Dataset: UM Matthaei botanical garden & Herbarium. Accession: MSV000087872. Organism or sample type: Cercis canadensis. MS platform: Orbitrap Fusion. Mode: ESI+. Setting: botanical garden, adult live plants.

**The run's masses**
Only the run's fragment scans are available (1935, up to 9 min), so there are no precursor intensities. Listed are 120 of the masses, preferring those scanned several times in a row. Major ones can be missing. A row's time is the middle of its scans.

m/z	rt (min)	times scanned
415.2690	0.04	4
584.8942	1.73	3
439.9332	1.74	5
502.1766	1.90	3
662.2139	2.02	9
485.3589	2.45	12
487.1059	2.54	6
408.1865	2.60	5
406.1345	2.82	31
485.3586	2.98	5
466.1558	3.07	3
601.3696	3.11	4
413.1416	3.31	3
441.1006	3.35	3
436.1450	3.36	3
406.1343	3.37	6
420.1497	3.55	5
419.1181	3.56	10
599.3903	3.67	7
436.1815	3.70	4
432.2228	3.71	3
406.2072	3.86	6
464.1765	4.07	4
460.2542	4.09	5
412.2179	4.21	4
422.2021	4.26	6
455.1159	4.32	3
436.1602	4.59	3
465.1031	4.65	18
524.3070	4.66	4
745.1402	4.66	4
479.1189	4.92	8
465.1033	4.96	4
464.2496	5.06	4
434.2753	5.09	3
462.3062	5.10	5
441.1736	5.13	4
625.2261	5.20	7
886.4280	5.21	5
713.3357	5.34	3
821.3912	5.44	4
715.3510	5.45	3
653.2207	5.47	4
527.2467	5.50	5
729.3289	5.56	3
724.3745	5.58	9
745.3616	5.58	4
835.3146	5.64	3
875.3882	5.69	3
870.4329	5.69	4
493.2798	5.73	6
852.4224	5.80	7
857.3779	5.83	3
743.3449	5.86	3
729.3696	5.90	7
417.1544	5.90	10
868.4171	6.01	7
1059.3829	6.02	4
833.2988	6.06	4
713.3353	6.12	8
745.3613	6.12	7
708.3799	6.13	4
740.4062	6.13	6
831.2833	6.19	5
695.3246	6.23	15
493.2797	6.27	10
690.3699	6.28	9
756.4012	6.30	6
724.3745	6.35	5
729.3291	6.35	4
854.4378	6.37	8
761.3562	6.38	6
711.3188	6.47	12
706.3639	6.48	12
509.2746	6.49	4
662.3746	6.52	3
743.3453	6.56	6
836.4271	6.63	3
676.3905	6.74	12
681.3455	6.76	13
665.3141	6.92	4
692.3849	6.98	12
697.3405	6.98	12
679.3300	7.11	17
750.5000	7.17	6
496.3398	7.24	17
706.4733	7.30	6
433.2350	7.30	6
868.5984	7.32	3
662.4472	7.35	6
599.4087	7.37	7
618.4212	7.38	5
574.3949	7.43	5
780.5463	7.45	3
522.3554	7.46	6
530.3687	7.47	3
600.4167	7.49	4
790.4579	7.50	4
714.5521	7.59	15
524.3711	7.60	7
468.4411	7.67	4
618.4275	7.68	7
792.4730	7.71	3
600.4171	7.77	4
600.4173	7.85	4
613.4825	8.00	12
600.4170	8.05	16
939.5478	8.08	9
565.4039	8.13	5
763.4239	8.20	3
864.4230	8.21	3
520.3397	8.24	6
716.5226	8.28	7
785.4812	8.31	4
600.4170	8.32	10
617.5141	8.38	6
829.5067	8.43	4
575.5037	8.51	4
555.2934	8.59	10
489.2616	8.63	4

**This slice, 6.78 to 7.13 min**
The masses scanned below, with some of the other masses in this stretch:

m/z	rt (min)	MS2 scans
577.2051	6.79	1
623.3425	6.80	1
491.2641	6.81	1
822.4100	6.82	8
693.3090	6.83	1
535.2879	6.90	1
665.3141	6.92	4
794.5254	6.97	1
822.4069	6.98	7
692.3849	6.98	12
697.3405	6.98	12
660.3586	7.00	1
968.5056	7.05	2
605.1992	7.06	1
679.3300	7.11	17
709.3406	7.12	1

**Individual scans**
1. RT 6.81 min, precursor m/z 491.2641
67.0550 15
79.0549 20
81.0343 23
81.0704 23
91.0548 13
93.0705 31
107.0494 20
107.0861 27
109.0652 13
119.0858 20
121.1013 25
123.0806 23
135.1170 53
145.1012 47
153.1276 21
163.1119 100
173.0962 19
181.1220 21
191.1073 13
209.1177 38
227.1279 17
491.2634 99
Ion formula probably C27H39O8+. A better scan would help confirm this. (p = 0.72).
Peak formulas, by exact mass: 67.0550 C5H7+ | 79.0549 C6H7+ | 81.0343 C5H5O+ | 81.0704 C6H9+ | 91.0548 C7H7+ | 93.0705 C7H9+ | 107.0494 C7H7O+ | 107.0861 C8H11+ | 109.0652 C7H9O+ | 119.0858 C9H11+ | 121.1013 C9H13+ | 123.0806 C8H11O+ | 135.1170 C10H15+ | 145.1012 C11H13+ | 153.1276 C10H17O+ | 163.1119 C11H15O+ | 173.0962 C12H13O+ | 181.1220 C11H17O2+ | 191.1073 C12H15O2+ | 209.1177 C12H17O3+ | 227.1279 C12H19O4+ | 491.2634 C27H39O8+ (precursor)

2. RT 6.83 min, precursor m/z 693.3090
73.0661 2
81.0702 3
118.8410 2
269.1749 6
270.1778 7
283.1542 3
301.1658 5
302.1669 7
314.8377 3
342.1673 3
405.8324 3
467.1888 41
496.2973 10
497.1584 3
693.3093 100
Low-mass fragments fit 81.0702 C6H9+. No formula scored well. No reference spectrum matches.

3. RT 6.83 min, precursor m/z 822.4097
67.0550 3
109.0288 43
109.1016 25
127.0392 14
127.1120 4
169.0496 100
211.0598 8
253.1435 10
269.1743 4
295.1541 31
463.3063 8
C38H64NO18+; most likely C38H60O18 as [M+NH4]+. No structure assigned. (p = 0.93).
Peak formulas, by exact mass: 109.0288 C6H5O2+ | 109.1016 C8H13+ | 127.0392 C6H7O3+ | 127.1120 C8H15O+ | 169.0496 C8H9O4+ | 253.1435 C14H21O4+ | 295.1541 C16H23O5+ | 463.3063 C27H43O6+

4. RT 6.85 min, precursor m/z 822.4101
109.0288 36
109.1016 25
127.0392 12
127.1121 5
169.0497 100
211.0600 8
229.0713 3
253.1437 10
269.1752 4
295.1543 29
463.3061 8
C38H64NO18+; most likely C38H60O18 as [M+NH4]+. No structure assigned. (p = 0.93).
Peak formulas, by exact mass: 109.0288 C6H5O2+ | 109.1016 C8H13+ | 127.0392 C6H7O3+ | 127.1121 C8H15O+ | 169.0497 C8H9O4+ | 211.0600 C10H11O5+ | 253.1437 C14H21O4+ | 295.1543 C16H23O5+ | 463.3061 C27H43O6+

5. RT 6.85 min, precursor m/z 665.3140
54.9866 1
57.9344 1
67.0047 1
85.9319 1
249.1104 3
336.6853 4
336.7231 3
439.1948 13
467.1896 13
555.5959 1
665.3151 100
[M+Na]+ of C32H50O13; a weak lead is Steviolbioside, C=C1CC23CCC4C(C)(C(=O)O)CCCC4(C)C2CCC1(OC1OC(CO)C(O)C(O)C1OC1OC(CO)C(O)C(O)C1O)C3 or something close to it. (p = 0.53).
Peak formulas, by exact mass: 249.1104 C12H18NaO4+ | 439.1948 C20H32NaO9+ | 467.1896 C21H32NaO10+ | 665.3151 C32H50NaO13+ (precursor)

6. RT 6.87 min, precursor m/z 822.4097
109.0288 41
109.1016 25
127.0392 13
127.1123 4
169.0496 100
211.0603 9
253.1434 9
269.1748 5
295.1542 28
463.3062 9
C38H64NO18+; most likely C38H60O18 as [M+NH4]+. No structure assigned. (p = 0.93).
Peak formulas, by exact mass: 109.0288 C6H5O2+ | 109.1016 C8H13+ | 127.0392 C6H7O3+ | 169.0496 C8H9O4+ | 211.0603 C10H11O5+ | 253.1434 C14H21O4+ | 269.1748 C15H25O4+ | 295.1542 C16H23O5+ | 463.3062 C27H43O6+

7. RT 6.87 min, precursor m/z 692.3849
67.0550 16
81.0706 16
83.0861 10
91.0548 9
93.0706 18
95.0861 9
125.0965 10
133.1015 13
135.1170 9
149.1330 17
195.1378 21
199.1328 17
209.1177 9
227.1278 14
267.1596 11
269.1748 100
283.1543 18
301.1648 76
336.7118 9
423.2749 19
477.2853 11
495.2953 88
C33H58NO14+; most likely C33H54O14 as [M+NH4]+. No structure assigned. (p = 0.98).
Peak formulas, by exact mass: 67.0550 C5H7+ | 81.0706 C6H9+ | 83.0861 C6H11+ | 91.0548 C7H7+ | 93.0706 C7H9+ | 95.0861 C7H11+ | 125.0965 C8H13O+ | 133.1015 C10H13+ | 135.1170 C10H15+ | 149.1330 C11H17+ | 195.1378 C12H19O2+ | 199.1328 C11H19O3+ | 209.1177 C12H17O3+ | 227.1278 C12H19O4+ | 267.1596 C15H23O4+ | 269.1748 C15H25O4+ | 283.1543 C15H23O5+ | 301.1648 C15H25O6+ | 423.2749 C24H39O6+

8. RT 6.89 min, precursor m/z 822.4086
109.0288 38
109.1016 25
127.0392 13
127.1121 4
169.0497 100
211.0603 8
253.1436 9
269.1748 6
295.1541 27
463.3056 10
C38H64NO18+; most likely C38H60O18 as [M+NH4]+. No structure assigned. (p = 0.93).
Peak formulas, by exact mass: 109.0288 C6H5O2+ | 109.1016 C8H13+ | 127.0392 C6H7O3+ | 169.0497 C8H9O4+ | 211.0603 C10H11O5+ | 253.1436 C14H21O4+ | 269.1748 C15H25O4+

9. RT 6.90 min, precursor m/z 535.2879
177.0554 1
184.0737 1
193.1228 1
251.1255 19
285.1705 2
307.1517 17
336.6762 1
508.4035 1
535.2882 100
C27H44NaO9+; most likely C27H44O9 as [M+Na]+. No structure assigned. (p = 0.96).
Peak formulas, by exact mass: 193.1228 C12H17O2+ | 251.1255 C12H20NaO4+ | 285.1705 C15H25O5+ | 535.2882 C27H44NaO9+ (precursor)

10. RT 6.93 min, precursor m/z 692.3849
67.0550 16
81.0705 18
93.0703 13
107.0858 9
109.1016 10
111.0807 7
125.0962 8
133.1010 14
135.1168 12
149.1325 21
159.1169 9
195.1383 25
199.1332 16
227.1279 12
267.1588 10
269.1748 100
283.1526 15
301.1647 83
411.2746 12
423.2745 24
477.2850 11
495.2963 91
C33H58NO14+; most likely C33H54O14 as [M+NH4]+. No structure assigned. (p = 0.90).
Peak formulas, by exact mass: 67.0550 C5H7+ | 81.0705 C6H9+ | 93.0703 C7H9+ | 107.0858 C8H11+ | 109.1016 C8H13+ | 111.0807 C7H11O+ | 125.0962 C8H13O+ | 133.1010 C10H13+ | 135.1168 C10H15+ | 149.1325 C11H17+ | 159.1169 C12H15+ | 195.1383 C12H19O2+ | 199.1332 C11H19O3+ | 227.1279 C12H19O4+ | 269.1748 C15H25O4+ | 301.1647 C15H25O6+ | 411.2746 C23H39O6+ | 423.2745 C24H39O6+ | 495.2963 C27H43O8+

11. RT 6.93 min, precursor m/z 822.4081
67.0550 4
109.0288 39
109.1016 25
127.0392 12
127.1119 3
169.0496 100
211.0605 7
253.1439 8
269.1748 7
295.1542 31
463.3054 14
C38H64NO18+; most likely C38H60O18 as [M+NH4]+. No structure assigned. (p = 0.92).
Peak formulas, by exact mass: 109.0288 C6H5O2+ | 109.1016 C8H13+ | 127.0392 C6H7O3+ | 169.0496 C8H9O4+ | 211.0605 C10H11O5+ | 253.1439 C14H21O4+ | 269.1748 C15H25O4+ | 295.1542 C16H23O5+

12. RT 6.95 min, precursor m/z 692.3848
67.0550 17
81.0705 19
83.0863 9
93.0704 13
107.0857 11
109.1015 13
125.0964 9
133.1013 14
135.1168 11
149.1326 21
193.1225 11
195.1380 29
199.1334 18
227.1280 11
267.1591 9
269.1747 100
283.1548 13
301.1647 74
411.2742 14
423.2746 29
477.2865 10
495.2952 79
C33H58NO14+; most likely C33H54O14 as [M+NH4]+. No structure assigned. (p = 0.90).
Peak formulas, by exact mass: 67.0550 C5H7+ | 81.0705 C6H9+ | 83.0863 C6H11+ | 93.0704 C7H9+ | 107.0857 C8H11+ | 109.1015 C8H13+ | 125.0964 C8H13O+ | 133.1013 C10H13+ | 135.1168 C10H15+ | 149.1326 C11H17+ | 193.1225 C12H17O2+ | 195.1380 C12H19O2+ | 199.1334 C11H19O3+ | 227.1280 C12H19O4+ | 267.1591 C15H23O4+ | 269.1747 C15H25O4+ | 283.1548 C15H23O5+ | 301.1647 C15H25O6+ | 423.2746 C24H39O6+

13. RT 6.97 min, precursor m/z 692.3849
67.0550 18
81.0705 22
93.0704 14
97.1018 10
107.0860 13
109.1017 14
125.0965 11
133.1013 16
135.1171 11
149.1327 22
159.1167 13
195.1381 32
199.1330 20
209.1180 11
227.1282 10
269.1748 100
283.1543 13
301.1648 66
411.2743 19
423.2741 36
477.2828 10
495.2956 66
C33H58NO14+; most likely C33H54O14 as [M+NH4]+. No structure assigned. (p = 0.91).
Peak formulas, by exact mass: 67.0550 C5H7+ | 81.0705 C6H9+ | 93.0704 C7H9+ | 97.1018 C7H13+ | 107.0860 C8H11+ | 109.1017 C8H13+ | 125.0965 C8H13O+ | 133.1013 C10H13+ | 135.1171 C10H15+ | 149.1327 C11H17+ | 159.1167 C12H15+ | 195.1381 C12H19O2+ | 199.1330 C11H19O3+ | 209.1180 C12H17O3+ | 227.1282 C12H19O4+ | 269.1748 C15H25O4+ | 283.1543 C15H23O5+ | 301.1648 C15H25O6+ | 495.2956 C27H43O8+

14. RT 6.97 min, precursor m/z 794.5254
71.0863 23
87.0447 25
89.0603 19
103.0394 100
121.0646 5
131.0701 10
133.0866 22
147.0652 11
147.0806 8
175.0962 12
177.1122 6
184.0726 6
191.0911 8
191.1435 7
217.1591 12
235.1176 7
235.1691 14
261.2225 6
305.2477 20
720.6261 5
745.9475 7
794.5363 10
C40H76NO14+; most likely C40H72O14 as [M+NH4]+. No structure assigned. (p = 0.97). Likely class: Benzene and substituted derivatives.
Peak formulas, by exact mass: 71.0863 C5H11+ | 87.0447 C4H7O2+ | 89.0603 C4H9O2+ | 103.0394 C4H7O3+ | 121.0646 C8H9O+ | 131.0701 C6H11O3+ | 133.0866 C6H13O3+ | 147.0652 C6H11O4+ | 147.0806 C10H11O+ | 175.0962 C8H15O4+ | 177.1122 C8H17O4+ | 191.0911 C8H15O5+ | 191.1435 C13H19O+ | 217.1591 C15H21O+ | 235.1176 C10H19O6+ | 261.2225 C18H29O+ | 305.2477 C20H33O2+ | 794.5363 C40H76NO14+ (precursor)
Ranked candidates for C40H72O14 [M+NH4]+: CCC(C)(C)c1ccc(OCCOCCOCCOCCOCCOCCOCCOCCOCCOCCOCCOCC(=O)O)c(C(C)(C)CC)c1 (in silico) 19% | something else 81%

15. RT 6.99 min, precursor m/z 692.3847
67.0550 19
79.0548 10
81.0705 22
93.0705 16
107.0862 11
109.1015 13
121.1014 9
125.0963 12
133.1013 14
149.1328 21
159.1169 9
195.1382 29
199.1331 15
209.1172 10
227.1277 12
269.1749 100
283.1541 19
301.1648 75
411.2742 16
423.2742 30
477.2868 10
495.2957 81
C33H58NO14+; most likely C33H54O14 as [M+NH4]+. No structure assigned. (p = 0.91).
Peak formulas, by exact mass: 67.0550 C5H7+ | 79.0548 C6H7+ | 81.0705 C6H9+ | 93.0705 C7H9+ | 107.0862 C8H11+ | 109.1015 C8H13+ | 121.1014 C9H13+ | 125.0963 C8H13O+ | 133.1013 C10H13+ | 149.1328 C11H17+ | 159.1169 C12H15+ | 195.1382 C12H19O2+ | 199.1331 C11H19O3+ | 209.1172 C12H17O3+ | 227.1277 C12H19O4+ | 269.1749 C15H25O4+ | 283.1541 C15H23O5+ | 301.1648 C15H25O6+ | 495.2957 C27H43O8+

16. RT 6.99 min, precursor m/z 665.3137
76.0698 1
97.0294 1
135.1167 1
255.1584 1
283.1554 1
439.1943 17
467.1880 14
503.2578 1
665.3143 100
Ion formula probably C32H50NaO13+. A better scan would help confirm this. (p = 0.86).
Peak formulas, by exact mass: 97.0294 C5H5O2+ | 135.1167 C10H15+ | 255.1584 C12H24NaO4+ | 439.1943 C20H32NaO9+ | 665.3143 C32H50NaO13+ (precursor)
Ranked candidates for C32H50O13 [M+Na]+: Steviolbioside, C=C1CC23CCC4C(C)(C(=O)O)CCCC4(C)C2CCC1(OC1OC(CO)C(O)C(O)C1OC1OC(CO)C(O)C(O)C1O)C3 43% | something else 57%

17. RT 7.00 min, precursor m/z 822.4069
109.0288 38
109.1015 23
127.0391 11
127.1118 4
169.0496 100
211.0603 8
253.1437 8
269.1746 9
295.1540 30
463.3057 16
Low-mass fragments fit 127.0391 C6H7O3+, 109.1015 C8H13+, 109.0288 C6H5O2+. No formula scored well. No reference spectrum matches.

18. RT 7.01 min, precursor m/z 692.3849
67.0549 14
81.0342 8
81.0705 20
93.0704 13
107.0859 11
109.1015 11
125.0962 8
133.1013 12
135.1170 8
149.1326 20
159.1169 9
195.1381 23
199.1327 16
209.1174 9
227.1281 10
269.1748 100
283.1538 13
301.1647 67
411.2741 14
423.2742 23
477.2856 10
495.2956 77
C33H58NO14+; most likely C33H54O14 as [M+NH4]+. No structure assigned. (p = 0.90).
Peak formulas, by exact mass: 67.0549 C5H7+ | 81.0342 C5H5O+ | 81.0705 C6H9+ | 93.0704 C7H9+ | 107.0859 C8H11+ | 109.1015 C8H13+ | 125.0962 C8H13O+ | 133.1013 C10H13+ | 135.1170 C10H15+ | 149.1326 C11H17+ | 159.1169 C12H15+ | 195.1381 C12H19O2+ | 199.1327 C11H19O3+ | 209.1174 C12H17O3+ | 227.1281 C12H19O4+ | 269.1748 C15H25O4+ | 301.1647 C15H25O6+ | 495.2956 C27H43O8+

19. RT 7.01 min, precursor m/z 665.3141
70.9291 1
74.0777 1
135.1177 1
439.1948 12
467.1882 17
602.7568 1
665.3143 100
Ion formula probably C32H50NaO13+. A better scan would help confirm this.

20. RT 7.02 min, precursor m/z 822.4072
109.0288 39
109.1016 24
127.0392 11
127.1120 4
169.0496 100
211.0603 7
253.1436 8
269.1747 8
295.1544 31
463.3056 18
Low-mass fragments fit 127.0392 C6H7O3+, 109.1016 C8H13+, 109.0288 C6H5O2+. No formula scored well. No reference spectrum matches.

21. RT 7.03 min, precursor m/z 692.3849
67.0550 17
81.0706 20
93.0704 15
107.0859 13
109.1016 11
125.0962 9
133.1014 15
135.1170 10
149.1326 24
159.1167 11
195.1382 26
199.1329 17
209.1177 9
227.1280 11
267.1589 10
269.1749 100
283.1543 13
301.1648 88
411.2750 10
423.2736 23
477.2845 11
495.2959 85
C33H58NO14+; most likely C33H54O14 as [M+NH4]+. No structure assigned. (p = 0.98).
Peak formulas, by exact mass: 67.0550 C5H7+ | 81.0706 C6H9+ | 93.0704 C7H9+ | 107.0859 C8H11+ | 109.1016 C8H13+ | 125.0962 C8H13O+ | 133.1014 C10H13+ | 135.1170 C10H15+ | 149.1326 C11H17+ | 159.1167 C12H15+ | 195.1382 C12H19O2+ | 199.1329 C11H19O3+ | 209.1177 C12H17O3+ | 227.1280 C12H19O4+ | 269.1749 C15H25O4+ | 283.1543 C15H23O5+ | 301.1648 C15H25O6+ | 411.2750 C23H39O6+ | 495.2959 C27H43O8+

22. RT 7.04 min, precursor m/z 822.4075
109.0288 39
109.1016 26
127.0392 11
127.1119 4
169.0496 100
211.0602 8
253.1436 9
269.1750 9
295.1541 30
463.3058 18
Low-mass fragments fit 127.0392 C6H7O3+, 109.1016 C8H13+, 109.0288 C6H5O2+. No formula scored well. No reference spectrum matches.

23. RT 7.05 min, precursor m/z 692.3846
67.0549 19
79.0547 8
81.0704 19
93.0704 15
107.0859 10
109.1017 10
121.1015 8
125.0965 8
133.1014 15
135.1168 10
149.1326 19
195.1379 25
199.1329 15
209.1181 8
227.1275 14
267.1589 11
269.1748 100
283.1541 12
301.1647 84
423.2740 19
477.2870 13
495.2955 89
C33H58NO14+; most likely C33H54O14 as [M+NH4]+. No structure assigned. (p = 0.98).
Peak formulas, by exact mass: 67.0549 C5H7+ | 79.0547 C6H7+ | 81.0704 C6H9+ | 93.0704 C7H9+ | 107.0859 C8H11+ | 109.1017 C8H13+ | 121.1015 C9H13+ | 125.0965 C8H13O+ | 133.1014 C10H13+ | 135.1168 C10H15+ | 149.1326 C11H17+ | 195.1379 C12H19O2+ | 199.1329 C11H19O3+ | 209.1181 C12H17O3+ | 269.1748 C15H25O4+ | 283.1541 C15H23O5+ | 301.1647 C15H25O6+

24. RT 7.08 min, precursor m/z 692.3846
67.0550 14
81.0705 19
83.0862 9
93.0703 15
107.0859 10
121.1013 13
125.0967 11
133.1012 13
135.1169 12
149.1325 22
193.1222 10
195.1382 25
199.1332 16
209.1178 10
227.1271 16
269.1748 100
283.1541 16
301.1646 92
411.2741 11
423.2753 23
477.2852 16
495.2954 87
C33H58NO14+; most likely C33H54O14 as [M+NH4]+. No structure assigned. (p = 0.98).
Peak formulas, by exact mass: 67.0550 C5H7+ | 81.0705 C6H9+ | 83.0862 C6H11+ | 93.0703 C7H9+ | 107.0859 C8H11+ | 121.1013 C9H13+ | 125.0967 C8H13O+ | 133.1012 C10H13+ | 135.1169 C10H15+ | 149.1325 C11H17+ | 193.1222 C12H17O2+ | 195.1382 C12H19O2+ | 199.1332 C11H19O3+ | 209.1178 C12H17O3+ | 269.1748 C15H25O4+ | 283.1541 C15H23O5+ | 423.2753 C24H39O6+

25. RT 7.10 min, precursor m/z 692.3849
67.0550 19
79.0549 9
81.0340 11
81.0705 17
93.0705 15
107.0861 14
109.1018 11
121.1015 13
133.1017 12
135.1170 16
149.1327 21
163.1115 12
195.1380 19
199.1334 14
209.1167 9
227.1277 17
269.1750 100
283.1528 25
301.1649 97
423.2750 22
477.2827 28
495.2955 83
C33H58NO14+; most likely C33H54O14 as [M+NH4]+. No structure assigned. (p = 0.98).
Peak formulas, by exact mass: 67.0550 C5H7+ | 79.0549 C6H7+ | 81.0340 C5H5O+ | 81.0705 C6H9+ | 93.0705 C7H9+ | 107.0861 C8H11+ | 109.1018 C8H13+ | 121.1015 C9H13+ | 133.1017 C10H13+ | 135.1170 C10H15+ | 149.1327 C11H17+ | 163.1115 C11H15O+ | 195.1380 C12H19O2+ | 199.1334 C11H19O3+ | 227.1277 C12H19O4+ | 269.1750 C15H25O4+ | 301.1649 C15H25O6+ | 423.2750 C24H39O6+

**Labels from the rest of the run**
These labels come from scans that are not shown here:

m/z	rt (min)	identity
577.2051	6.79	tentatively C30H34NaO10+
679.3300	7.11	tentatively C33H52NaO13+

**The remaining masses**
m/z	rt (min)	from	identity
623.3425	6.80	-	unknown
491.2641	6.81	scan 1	tentatively C27H39O8+
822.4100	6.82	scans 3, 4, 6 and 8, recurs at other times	probably C38H60O18 [M+NH4]+ (perhaps background, or a peak's tail)
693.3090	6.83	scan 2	unknown
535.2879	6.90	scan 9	probably C27H44O9 [M+Na]+
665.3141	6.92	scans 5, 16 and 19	tentatively Steviolbioside or an isomer, C32H50O13 [M+Na]+
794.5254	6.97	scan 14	probably C40H72O14 [M+NH4]+, in a PEG-type series, so probably a contaminant
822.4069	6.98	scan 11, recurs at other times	probably C38H60O18 [M+NH4]+ (perhaps background, or a peak's tail)
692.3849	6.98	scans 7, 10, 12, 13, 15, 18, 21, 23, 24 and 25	probably C33H54O14 [M+NH4]+
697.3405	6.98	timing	probably [M+Na]+ of the molecule that gives 692.3849 (C33H54O14)
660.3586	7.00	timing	probably [M+NH4]+ of the molecule that gives 665.3141 (tentatively Steviolbioside or an isomer)
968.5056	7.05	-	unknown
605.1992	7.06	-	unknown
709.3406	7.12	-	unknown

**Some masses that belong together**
- At 6.92 min, 2 masses probably come from one molecule, tentatively Steviolbioside or an isomer (C32H50O13): 665.3141 [M+Na]+ and 660.3586 [M+NH4]+.
- At 6.98 min, 2 masses probably come from one molecule, C33H54O14: 692.3849 [M+NH4]+ and 697.3405 [M+Na]+.